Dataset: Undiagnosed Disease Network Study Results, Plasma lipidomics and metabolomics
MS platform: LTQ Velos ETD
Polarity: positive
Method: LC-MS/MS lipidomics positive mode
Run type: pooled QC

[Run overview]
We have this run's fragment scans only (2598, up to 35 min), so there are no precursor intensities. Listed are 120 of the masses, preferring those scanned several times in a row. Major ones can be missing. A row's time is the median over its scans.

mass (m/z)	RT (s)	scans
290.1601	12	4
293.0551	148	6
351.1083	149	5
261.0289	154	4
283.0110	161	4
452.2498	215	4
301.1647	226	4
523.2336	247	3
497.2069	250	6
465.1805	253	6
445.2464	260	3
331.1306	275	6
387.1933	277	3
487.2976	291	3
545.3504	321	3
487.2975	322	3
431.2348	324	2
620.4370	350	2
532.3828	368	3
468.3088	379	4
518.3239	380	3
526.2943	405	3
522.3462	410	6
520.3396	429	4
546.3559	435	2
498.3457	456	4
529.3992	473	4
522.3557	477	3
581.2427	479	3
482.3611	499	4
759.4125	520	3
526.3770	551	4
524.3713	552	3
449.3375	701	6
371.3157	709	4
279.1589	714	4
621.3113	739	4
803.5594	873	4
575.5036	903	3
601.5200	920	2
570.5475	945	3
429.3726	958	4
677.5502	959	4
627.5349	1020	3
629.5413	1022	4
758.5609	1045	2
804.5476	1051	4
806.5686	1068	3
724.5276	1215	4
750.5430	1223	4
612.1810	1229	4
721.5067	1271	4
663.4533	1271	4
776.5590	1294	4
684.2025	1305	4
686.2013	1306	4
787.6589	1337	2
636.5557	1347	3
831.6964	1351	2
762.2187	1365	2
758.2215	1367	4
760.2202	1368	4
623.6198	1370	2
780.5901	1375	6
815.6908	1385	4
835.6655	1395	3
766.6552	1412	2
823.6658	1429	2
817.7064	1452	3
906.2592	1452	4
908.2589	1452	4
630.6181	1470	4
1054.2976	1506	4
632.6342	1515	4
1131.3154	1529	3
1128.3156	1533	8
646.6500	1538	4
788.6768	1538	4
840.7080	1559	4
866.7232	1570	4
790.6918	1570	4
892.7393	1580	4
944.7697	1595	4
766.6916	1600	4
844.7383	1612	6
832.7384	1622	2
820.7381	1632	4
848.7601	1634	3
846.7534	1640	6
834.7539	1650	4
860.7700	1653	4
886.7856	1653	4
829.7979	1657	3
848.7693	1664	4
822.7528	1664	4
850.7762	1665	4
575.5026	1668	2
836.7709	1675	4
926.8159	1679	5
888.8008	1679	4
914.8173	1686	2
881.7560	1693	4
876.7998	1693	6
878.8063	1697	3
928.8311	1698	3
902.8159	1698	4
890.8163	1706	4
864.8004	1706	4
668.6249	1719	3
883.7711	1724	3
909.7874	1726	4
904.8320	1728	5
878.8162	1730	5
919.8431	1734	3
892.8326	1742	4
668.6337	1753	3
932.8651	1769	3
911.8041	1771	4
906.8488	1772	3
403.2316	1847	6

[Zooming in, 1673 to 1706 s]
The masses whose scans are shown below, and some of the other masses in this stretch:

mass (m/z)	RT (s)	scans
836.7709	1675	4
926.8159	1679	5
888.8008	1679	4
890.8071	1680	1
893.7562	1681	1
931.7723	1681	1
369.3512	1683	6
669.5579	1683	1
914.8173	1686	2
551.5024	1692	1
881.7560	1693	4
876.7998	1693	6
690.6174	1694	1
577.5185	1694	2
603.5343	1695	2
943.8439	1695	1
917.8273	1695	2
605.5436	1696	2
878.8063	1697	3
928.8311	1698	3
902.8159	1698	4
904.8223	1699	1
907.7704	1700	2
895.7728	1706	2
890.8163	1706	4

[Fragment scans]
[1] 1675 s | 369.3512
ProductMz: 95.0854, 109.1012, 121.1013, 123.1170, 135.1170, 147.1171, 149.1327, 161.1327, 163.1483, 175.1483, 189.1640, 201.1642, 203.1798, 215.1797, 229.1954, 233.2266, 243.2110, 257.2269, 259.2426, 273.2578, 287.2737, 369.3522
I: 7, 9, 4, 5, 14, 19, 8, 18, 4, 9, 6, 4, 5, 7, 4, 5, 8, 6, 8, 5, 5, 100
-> The ion is C27H45+. Class: Steroids and steroid derivatives.
Fragment ions:
95.0854 C7H11+
109.1012 C8H13+
121.1013 C9H13+
123.1170 C9H15+
135.1170 C10H15+
147.1171 C11H15+
149.1327 C11H17+
161.1327 C12H17+
163.1483 C12H19+
175.1483 C13H19+ (C14H26 lost)
189.1640 C14H21+ (C13H24 lost)
201.1642 C15H21+ (C12H24 lost)
203.1798 C15H23+ (C12H22 lost)
215.1797 C16H23+ (C11H22 lost)
229.1954 C17H25+ (C10H20 lost)
233.2266 C17H29+ (C10H16 lost)
243.2110 C18H27+ (C9H18 lost)
257.2269 C19H29+ (C8H16 lost)
259.2426 C19H31+ (C8H14 lost)
273.2578 C20H33+ (C7H12 lost)
287.2737 C21H35+ (C6H10 lost)
369.3522 C27H45+ (precursor)

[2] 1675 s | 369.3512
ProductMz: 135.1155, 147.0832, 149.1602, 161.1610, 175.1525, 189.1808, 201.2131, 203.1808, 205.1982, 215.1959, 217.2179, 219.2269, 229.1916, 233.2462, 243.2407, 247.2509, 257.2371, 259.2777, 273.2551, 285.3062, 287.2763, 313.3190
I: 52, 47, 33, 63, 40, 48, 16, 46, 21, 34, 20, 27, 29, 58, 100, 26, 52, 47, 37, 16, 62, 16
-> Best ion formula, uncertain: C27H45+. This scan alone may not settle the call. Some main peaks are unassigned, so the spectrum may be mixed.

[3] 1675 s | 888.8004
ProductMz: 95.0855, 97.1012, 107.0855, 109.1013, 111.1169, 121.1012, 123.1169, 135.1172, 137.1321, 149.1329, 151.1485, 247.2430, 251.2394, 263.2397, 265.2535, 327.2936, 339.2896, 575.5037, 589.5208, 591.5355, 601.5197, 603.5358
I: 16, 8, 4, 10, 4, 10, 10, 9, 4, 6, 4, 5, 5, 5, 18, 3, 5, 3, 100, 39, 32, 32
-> Level 3: TG 53:3 | C56H102O6 | [M+NH4]+.
Fragment ions:
95.0855 C7H11+
97.1012 C7H13+
107.0855 C8H11+
109.1013 C8H13+
111.1169 C8H15+
121.1012 C9H13+
123.1169 C9H15+
135.1172 C10H15+
149.1329 C11H17+
151.1485 C11H19+
247.2430 C18H31+
265.2535 C18H33O+
339.2896 C21H39O3+
589.5208 C38H69O4+
591.5355 C38H71O4+
601.5197 C39H69O4+
603.5358 C39H71O4+

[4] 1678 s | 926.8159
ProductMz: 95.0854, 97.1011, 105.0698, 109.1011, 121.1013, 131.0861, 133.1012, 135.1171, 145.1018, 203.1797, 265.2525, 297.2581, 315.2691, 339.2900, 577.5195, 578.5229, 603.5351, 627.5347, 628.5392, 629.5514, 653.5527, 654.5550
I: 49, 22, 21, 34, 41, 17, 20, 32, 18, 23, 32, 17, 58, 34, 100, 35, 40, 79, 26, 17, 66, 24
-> Lipid: TG 56:5 (C59H104O6, [M+NH4]+). Sum composition; the individual chains are not resolved.
Fragment ions:
95.0854 C7H11+
97.1011 C7H13+
105.0698 C8H9+
109.1011 C8H13+
121.1013 C9H13+
131.0861 C10H11+
133.1012 C10H13+
135.1171 C10H15+
145.1018 C11H13+
203.1797 C15H23+
265.2525 C18H33O+
297.2581 C22H33+
315.2691 C22H35O+
339.2900 C21H39O3+
577.5195 C37H69O4+
603.5351 C39H71O4+
627.5347 C41H71O4+
629.5514 C41H73O4+
653.5527 C43H73O4+

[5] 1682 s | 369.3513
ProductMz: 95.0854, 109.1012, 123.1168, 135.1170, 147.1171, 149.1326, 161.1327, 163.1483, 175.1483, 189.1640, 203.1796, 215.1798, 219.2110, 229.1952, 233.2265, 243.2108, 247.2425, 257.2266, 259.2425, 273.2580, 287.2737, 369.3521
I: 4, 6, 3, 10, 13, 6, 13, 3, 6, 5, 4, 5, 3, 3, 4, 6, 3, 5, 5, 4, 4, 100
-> The ion is C27H45+. Class: Steroids and steroid derivatives.
Fragment ions:
95.0854 C7H11+
109.1012 C8H13+
123.1168 C9H15+
135.1170 C10H15+
147.1171 C11H15+
149.1326 C11H17+
161.1327 C12H17+
163.1483 C12H19+
175.1483 C13H19+ (C14H26 lost)
189.1640 C14H21+ (C13H24 lost)
203.1796 C15H23+ (C12H22 lost)
215.1798 C16H23+ (C11H22 lost)
219.2110 C16H27+ (C11H18 lost)
229.1952 C17H25+ (C10H20 lost)
233.2265 C17H29+ (C10H16 lost)
243.2108 C18H27+ (C9H18 lost)
247.2425 C18H31+ (C9H14 lost)
257.2266 C19H29+ (C8H16 lost)
259.2425 C19H31+ (C8H14 lost)
273.2580 C20H33+ (C7H12 lost)
287.2737 C21H35+ (C6H10 lost)
369.3521 C27H45+ (precursor)

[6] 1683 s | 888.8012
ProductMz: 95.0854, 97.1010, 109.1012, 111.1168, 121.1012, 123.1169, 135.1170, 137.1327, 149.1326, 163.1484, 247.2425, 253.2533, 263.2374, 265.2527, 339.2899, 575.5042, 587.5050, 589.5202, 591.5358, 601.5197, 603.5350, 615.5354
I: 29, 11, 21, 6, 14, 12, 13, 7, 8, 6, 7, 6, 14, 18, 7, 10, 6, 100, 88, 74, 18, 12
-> triacylglycerol; TG 53:3; C56H102O6; [M+NH4]+. Only the total of carbons and double bonds is known.
Fragment ions:
95.0854 C7H11+
97.1010 C7H13+
109.1012 C8H13+
111.1168 C8H15+
121.1012 C9H13+
123.1169 C9H15+
135.1170 C10H15+
137.1327 C10H17+
149.1326 C11H17+
163.1484 C12H19+
247.2425 C18H31+
253.2533 C17H33O+
263.2374 C18H31O+
265.2527 C18H33O+
339.2899 C21H39O3+
575.5042 C37H67O4+
587.5050 C38H67O4+
589.5202 C38H69O4+
591.5358 C38H71O4+
601.5197 C39H69O4+
603.5350 C39H71O4+
615.5354 C40H71O4+

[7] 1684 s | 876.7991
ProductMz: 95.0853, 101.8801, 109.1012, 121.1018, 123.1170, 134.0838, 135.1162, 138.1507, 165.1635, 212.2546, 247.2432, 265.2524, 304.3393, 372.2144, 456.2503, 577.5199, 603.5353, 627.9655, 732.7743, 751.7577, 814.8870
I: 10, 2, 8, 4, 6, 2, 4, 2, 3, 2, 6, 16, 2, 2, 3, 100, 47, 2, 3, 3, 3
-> Level 3: TG 52:2 | C55H102O6 | [M+NH4]+.
Fragment ions:
95.0853 C7H11+
109.1012 C8H13+
121.1018 C9H13+
123.1170 C9H15+
247.2432 C18H31+
265.2524 C18H33O+
577.5199 C37H69O4+
603.5353 C39H71O4+

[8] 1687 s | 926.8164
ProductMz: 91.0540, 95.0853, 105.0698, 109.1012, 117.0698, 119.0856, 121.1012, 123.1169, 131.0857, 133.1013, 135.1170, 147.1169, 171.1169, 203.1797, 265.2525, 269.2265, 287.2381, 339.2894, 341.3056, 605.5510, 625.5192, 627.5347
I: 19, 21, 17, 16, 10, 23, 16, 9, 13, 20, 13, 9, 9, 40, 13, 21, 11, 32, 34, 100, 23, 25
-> triacylglycerol; TG 56:5; C59H104O6; [M+NH4]+.
Fragment ions:
91.0540 C7H7+
95.0853 C7H11+
105.0698 C8H9+
109.1012 C8H13+
117.0698 C9H9+
119.0856 C9H11+
121.1012 C9H13+
123.1169 C9H15+
131.0857 C10H11+
133.1013 C10H13+
135.1170 C10H15+
147.1169 C11H15+
171.1169 C13H15+
203.1797 C15H23+
265.2525 C18H33O+
269.2265 C20H29+
287.2381 C20H31O+
339.2894 C21H39O3+
341.3056 C21H41O3+
605.5510 C39H73O4+
625.5192 C41H69O4+
627.5347 C41H71O4+

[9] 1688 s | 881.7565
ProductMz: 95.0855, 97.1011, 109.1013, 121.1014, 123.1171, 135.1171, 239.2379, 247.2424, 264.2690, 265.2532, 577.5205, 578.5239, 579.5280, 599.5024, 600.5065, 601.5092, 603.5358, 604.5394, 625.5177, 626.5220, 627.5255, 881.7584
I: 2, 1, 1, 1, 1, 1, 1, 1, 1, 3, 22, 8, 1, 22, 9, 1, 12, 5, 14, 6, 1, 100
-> Appears at about the same time as scan 7, and the two masses fit one molecule, C55H102O6, as [M+NH4]+ there and [M+Na]+ here. So this ion is probably C55H102NaO6+.
Fragment ions:
95.0855 C7H11+
97.1011 C7H13+
109.1013 C8H13+
121.1014 C9H13+
135.1171 C10H15+
239.2379 C16H31O+
265.2532 C18H33O+
577.5205 C37H69O4+
603.5358 C39H71O4+
625.5177 C39H70NaO4+
881.7584 C55H102NaO6+ (precursor)

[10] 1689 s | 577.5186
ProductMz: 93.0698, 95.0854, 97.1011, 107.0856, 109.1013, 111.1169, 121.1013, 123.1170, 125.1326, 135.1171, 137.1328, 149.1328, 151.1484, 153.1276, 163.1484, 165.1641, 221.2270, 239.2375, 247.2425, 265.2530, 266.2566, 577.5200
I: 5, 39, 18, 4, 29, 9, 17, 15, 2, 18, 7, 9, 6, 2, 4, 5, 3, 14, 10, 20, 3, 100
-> The ion is C37H69O4+. Class: Glycerolipids.
Fragment ions:
93.0698 C7H9+
95.0854 C7H11+
97.1011 C7H13+
107.0856 C8H11+
109.1013 C8H13+
111.1169 C8H15+
121.1013 C9H13+
123.1170 C9H15+
125.1326 C9H17+
135.1171 C10H15+
137.1328 C10H17+
149.1328 C11H17+
151.1484 C11H19+
153.1276 C10H17O+
163.1484 C12H19+
165.1641 C12H21+
221.2270 C16H29+
239.2375 C16H31O+
247.2425 C18H31+
265.2530 C18H33O+
577.5200 C37H69O4+ (precursor)

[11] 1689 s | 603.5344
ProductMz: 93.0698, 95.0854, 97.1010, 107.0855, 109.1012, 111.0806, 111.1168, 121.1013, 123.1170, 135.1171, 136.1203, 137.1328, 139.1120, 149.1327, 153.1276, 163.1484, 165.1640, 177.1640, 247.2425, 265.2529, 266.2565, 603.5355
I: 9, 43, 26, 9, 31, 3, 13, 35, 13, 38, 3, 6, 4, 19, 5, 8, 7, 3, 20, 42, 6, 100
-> The ion is C39H71O4+. Class: Glycerolipids.
Fragment ions:
93.0698 C7H9+
95.0854 C7H11+
97.1010 C7H13+
107.0855 C8H11+
109.1012 C8H13+
111.0806 C7H11O+
111.1168 C8H15+
121.1013 C9H13+
123.1170 C9H15+
135.1171 C10H15+
137.1328 C10H17+
139.1120 C9H15O+
149.1327 C11H17+
153.1276 C10H17O+
163.1484 C12H19+
165.1640 C12H21+
177.1640 C13H21+
247.2425 C18H31+
265.2529 C18H33O+
603.5355 C39H71O4+ (precursor)

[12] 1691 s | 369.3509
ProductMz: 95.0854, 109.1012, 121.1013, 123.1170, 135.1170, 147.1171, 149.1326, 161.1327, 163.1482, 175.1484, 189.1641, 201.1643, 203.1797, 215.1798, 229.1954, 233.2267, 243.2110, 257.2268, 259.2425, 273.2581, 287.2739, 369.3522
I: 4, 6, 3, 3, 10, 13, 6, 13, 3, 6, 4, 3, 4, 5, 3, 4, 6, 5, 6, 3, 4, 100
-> The ion is C27H45+. Class: Steroids and steroid derivatives.
Fragment ions:
95.0854 C7H11+
109.1012 C8H13+
121.1013 C9H13+
123.1170 C9H15+
135.1170 C10H15+
147.1171 C11H15+
149.1326 C11H17+
161.1327 C12H17+
163.1482 C12H19+
175.1484 C13H19+ (C14H26 lost)
189.1641 C14H21+ (C13H24 lost)
201.1643 C15H21+ (C12H24 lost)
203.1797 C15H23+ (C12H22 lost)
215.1798 C16H23+ (C11H22 lost)
229.1954 C17H25+ (C10H20 lost)
233.2267 C17H29+ (C10H16 lost)
243.2110 C18H27+ (C9H18 lost)
257.2268 C19H29+ (C8H16 lost)
259.2425 C19H31+ (C8H14 lost)
273.2581 C20H33+ (C7H12 lost)
287.2739 C21H35+ (C6H10 lost)
369.3522 C27H45+ (precursor)

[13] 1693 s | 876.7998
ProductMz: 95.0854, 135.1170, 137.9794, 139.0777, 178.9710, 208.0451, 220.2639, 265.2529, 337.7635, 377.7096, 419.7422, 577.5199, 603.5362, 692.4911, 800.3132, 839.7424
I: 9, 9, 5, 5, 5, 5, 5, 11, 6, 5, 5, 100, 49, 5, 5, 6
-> triacylglycerol; TG 52:2; C55H102O6; [M+NH4]+.
Fragment ions:
95.0854 C7H11+
135.1170 C10H15+
265.2529 C18H33O+
577.5199 C37H69O4+
603.5362 C39H71O4+

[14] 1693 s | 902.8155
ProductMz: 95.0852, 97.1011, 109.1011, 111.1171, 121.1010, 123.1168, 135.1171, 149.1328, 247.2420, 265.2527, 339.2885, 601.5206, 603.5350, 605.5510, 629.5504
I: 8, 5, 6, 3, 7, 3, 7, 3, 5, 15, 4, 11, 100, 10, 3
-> [M+NH4]+ of TG 54:3, C57H104O6 (rule-based lipid annotation). Only the total of carbons and double bonds is known.
Fragment ions:
95.0852 C7H11+
97.1011 C7H13+
109.1011 C8H13+
121.1010 C9H13+
135.1171 C10H15+
247.2420 C18H31+
265.2527 C18H33O+
601.5206 C39H69O4+
603.5350 C39H71O4+
605.5510 C39H73O4+

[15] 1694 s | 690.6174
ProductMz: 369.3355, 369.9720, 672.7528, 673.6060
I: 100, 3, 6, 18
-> Best ion formula, uncertain: C47H80NO2+. This scan alone may not settle the call.

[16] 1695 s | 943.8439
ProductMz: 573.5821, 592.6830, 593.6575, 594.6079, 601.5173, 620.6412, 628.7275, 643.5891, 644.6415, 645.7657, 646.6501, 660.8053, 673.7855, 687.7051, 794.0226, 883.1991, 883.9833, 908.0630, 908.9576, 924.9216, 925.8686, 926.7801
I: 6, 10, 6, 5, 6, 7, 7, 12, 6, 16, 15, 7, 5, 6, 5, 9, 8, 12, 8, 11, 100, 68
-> Best ion formula, uncertain: C59H111N2O6+. Another ion of the same compound would help confirm this.

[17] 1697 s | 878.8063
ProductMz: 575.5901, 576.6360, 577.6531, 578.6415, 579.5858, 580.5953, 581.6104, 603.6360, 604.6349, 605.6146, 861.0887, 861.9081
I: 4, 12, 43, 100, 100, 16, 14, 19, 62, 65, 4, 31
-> Best ion formula, uncertain: C55H106NO6+. What was isolated is the M+2 isotope of that ion.

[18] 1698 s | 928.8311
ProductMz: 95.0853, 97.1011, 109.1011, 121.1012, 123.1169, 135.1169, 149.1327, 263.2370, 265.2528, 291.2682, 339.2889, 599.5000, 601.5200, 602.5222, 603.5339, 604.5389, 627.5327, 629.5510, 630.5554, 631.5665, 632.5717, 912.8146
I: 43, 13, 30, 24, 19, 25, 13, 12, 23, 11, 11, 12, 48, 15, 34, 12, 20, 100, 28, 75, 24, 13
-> Lipid: TG 56:4 (C59H106O6, [M+NH4]+). Only the total of carbons and double bonds is known.
Fragment ions:
95.0853 C7H11+
97.1011 C7H13+
109.1011 C8H13+
121.1012 C9H13+
123.1169 C9H15+
135.1169 C10H15+
149.1327 C11H17+
263.2370 C18H31O+
265.2528 C18H33O+
291.2682 C20H35O+
339.2889 C21H39O3+
601.5200 C39H69O4+
603.5339 C39H71O4+
627.5327 C41H71O4+
629.5510 C41H73O4+
631.5665 C41H75O4+
912.8146 C59H108O6+•

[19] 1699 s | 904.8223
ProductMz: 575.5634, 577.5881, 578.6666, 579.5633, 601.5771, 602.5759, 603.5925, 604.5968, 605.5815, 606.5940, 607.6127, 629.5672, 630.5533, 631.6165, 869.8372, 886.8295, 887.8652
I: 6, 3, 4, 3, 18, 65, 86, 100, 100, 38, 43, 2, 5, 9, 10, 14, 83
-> Best ion formula, uncertain: C57H108NO6+. What was isolated is the M+2 isotope of that ion.

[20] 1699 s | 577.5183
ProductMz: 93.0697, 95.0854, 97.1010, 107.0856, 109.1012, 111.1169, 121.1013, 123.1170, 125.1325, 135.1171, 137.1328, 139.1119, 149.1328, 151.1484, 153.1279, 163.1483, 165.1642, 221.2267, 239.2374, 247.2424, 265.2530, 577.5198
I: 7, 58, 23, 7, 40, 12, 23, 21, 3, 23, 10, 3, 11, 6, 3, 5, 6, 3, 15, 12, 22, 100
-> The ion is C37H69O4+. Class: Glycerolipids.
Fragment ions:
93.0697 C7H9+
95.0854 C7H11+
97.1010 C7H13+
107.0856 C8H11+
109.1012 C8H13+
111.1169 C8H15+
121.1013 C9H13+
123.1170 C9H15+
125.1325 C9H17+
135.1171 C10H15+
137.1328 C10H17+
139.1119 C9H15O+
149.1328 C11H17+
151.1484 C11H19+
153.1279 C10H17O+
163.1483 C12H19+
165.1642 C12H21+
221.2267 C16H29+
239.2374 C16H31O+
247.2424 C18H31+
265.2530 C18H33O+
577.5198 C37H69O4+ (precursor)

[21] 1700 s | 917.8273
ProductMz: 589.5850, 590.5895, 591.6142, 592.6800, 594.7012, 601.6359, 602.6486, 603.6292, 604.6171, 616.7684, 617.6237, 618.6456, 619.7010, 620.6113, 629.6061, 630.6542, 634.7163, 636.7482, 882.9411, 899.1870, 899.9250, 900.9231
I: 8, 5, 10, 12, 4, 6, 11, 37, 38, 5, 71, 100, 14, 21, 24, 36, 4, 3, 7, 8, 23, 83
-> Best ion formula, uncertain: C57H109N2O6+. Another ion of the same compound would help confirm this.

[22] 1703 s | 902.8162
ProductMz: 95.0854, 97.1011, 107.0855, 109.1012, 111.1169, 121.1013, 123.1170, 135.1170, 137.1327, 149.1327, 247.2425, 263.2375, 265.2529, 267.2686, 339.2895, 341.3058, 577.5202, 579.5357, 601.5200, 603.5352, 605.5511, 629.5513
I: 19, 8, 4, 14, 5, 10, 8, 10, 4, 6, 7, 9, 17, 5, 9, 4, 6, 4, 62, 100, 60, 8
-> triacylglycerol; TG 54:3; C57H104O6; [M+NH4]+. Sum composition; the individual chains are not resolved.
Fragment ions:
95.0854 C7H11+
97.1011 C7H13+
109.1012 C8H13+
111.1169 C8H15+
121.1013 C9H13+
123.1170 C9H15+
135.1170 C10H15+
137.1327 C10H17+
149.1327 C11H17+
247.2425 C18H31+
263.2375 C18H31O+
265.2529 C18H33O+
267.2686 C18H35O+
339.2895 C21H39O3+
341.3058 C21H41O3+
577.5202 C37H69O4+
601.5200 C39H69O4+
603.5352 C39H71O4+
605.5511 C39H73O4+
629.5513 C41H73O4+

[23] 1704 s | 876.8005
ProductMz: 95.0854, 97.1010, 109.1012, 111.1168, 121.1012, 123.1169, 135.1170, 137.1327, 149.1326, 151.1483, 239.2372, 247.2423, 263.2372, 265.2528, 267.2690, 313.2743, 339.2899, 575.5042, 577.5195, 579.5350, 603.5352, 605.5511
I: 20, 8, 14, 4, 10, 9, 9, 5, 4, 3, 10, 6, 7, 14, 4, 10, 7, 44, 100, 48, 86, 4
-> [M+NH4]+ of TG 52:2, C55H102O6 (rule-based lipid annotation). Sum composition; the individual chains are not resolved.
Fragment ions:
95.0854 C7H11+
97.1010 C7H13+
109.1012 C8H13+
111.1168 C8H15+
121.1012 C9H13+
123.1169 C9H15+
135.1170 C10H15+
137.1327 C10H17+
149.1326 C11H17+
239.2372 C16H31O+
247.2423 C18H31+
263.2372 C18H31O+
265.2528 C18H33O+
313.2743 C19H37O3+
339.2899 C21H39O3+
575.5042 C37H67O4+
577.5195 C37H69O4+
579.5350 C37H71O4+
603.5352 C39H71O4+

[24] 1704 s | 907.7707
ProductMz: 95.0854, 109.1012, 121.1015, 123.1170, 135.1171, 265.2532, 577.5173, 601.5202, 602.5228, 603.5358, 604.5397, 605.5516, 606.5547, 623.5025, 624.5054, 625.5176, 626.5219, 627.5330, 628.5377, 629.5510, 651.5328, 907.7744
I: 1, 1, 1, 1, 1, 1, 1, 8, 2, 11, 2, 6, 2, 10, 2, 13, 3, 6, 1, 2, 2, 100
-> Elutes with scan 14, and together they fit one molecule, C57H104O6, as [M+NH4]+ there and [M+Na]+ here. The ion is then C57H104NaO6+.
Fragment ions:
95.0854 C7H11+
109.1012 C8H13+
121.1015 C9H13+
123.1170 C9H15+
135.1171 C10H15+
265.2532 C18H33O+
601.5202 C39H69O4+
603.5358 C39H71O4+
605.5516 C39H73O4+
623.5025 C39H68NaO4+
651.5328 C41H72NaO4+
907.7744 C57H104NaO6+ (precursor)

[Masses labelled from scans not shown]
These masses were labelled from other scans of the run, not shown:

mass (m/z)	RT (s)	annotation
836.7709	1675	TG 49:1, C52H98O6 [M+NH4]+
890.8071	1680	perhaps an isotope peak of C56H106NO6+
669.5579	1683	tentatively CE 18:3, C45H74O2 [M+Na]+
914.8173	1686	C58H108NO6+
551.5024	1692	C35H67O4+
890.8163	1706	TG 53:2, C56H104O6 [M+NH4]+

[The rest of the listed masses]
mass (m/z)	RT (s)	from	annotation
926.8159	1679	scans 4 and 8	TG 56:5, C59H104O6 [M+NH4]+
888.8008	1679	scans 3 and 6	TG 53:3, C56H102O6 [M+NH4]+
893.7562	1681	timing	probably [M+Na]+ of the molecule that gives 888.8008 (TG 53:3)
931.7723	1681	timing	probably [M+Na]+ of the molecule that gives 926.8159 (TG 56:5)
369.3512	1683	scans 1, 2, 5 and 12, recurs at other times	C27H45+ (perhaps background, or a peak's tail)
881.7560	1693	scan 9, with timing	probably [M+Na]+ of the molecule that gives 876.7998 (TG 52:2)
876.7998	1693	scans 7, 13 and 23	TG 52:2, C55H102O6 [M+NH4]+
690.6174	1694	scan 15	tentatively C47H80NO2+
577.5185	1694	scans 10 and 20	C37H69O4+
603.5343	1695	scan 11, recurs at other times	C39H71O4+ (perhaps background, or a peak's tail)
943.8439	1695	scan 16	tentatively C59H111N2O6+
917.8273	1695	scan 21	tentatively C57H109N2O6+
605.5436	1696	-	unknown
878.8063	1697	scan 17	perhaps an isotope peak of C55H106NO6+
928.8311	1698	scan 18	TG 56:4, C59H106O6 [M+NH4]+
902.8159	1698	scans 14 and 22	TG 54:3, C57H104O6 [M+NH4]+
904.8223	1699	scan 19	perhaps an isotope peak of C57H108NO6+
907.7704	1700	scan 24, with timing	probably [M+Na]+ of the molecule that gives 902.8159 (TG 54:3)
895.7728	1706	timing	probably [M+Na]+ of the molecule that gives 890.8163 (TG 53:2)

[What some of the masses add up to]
- At 1679 s, 2 masses probably come from one molecule, TG 56:5 (C59H104O6): 926.8159 [M+NH4]+ and 931.7723 [M+Na]+.
- At 1679 s, 2 masses probably come from one molecule, TG 53:3 (C56H102O6): 888.8008 [M+NH4]+ and 893.7562 [M+Na]+.
- At 1693 s, 2 masses probably come from one molecule, TG 52:2 (C55H102O6): 876.7998 [M+NH4]+ and 881.7560 [M+Na]+.
- At 1698 s, 2 masses probably come from one molecule, TG 54:3 (C57H104O6): 902.8159 [M+NH4]+ and 907.7704 [M+Na]+.
- At 1706 s, 2 masses probably come from one molecule, TG 53:2 (C56H104O6): 890.8163 [M+NH4]+ and 895.7728 [M+Na]+.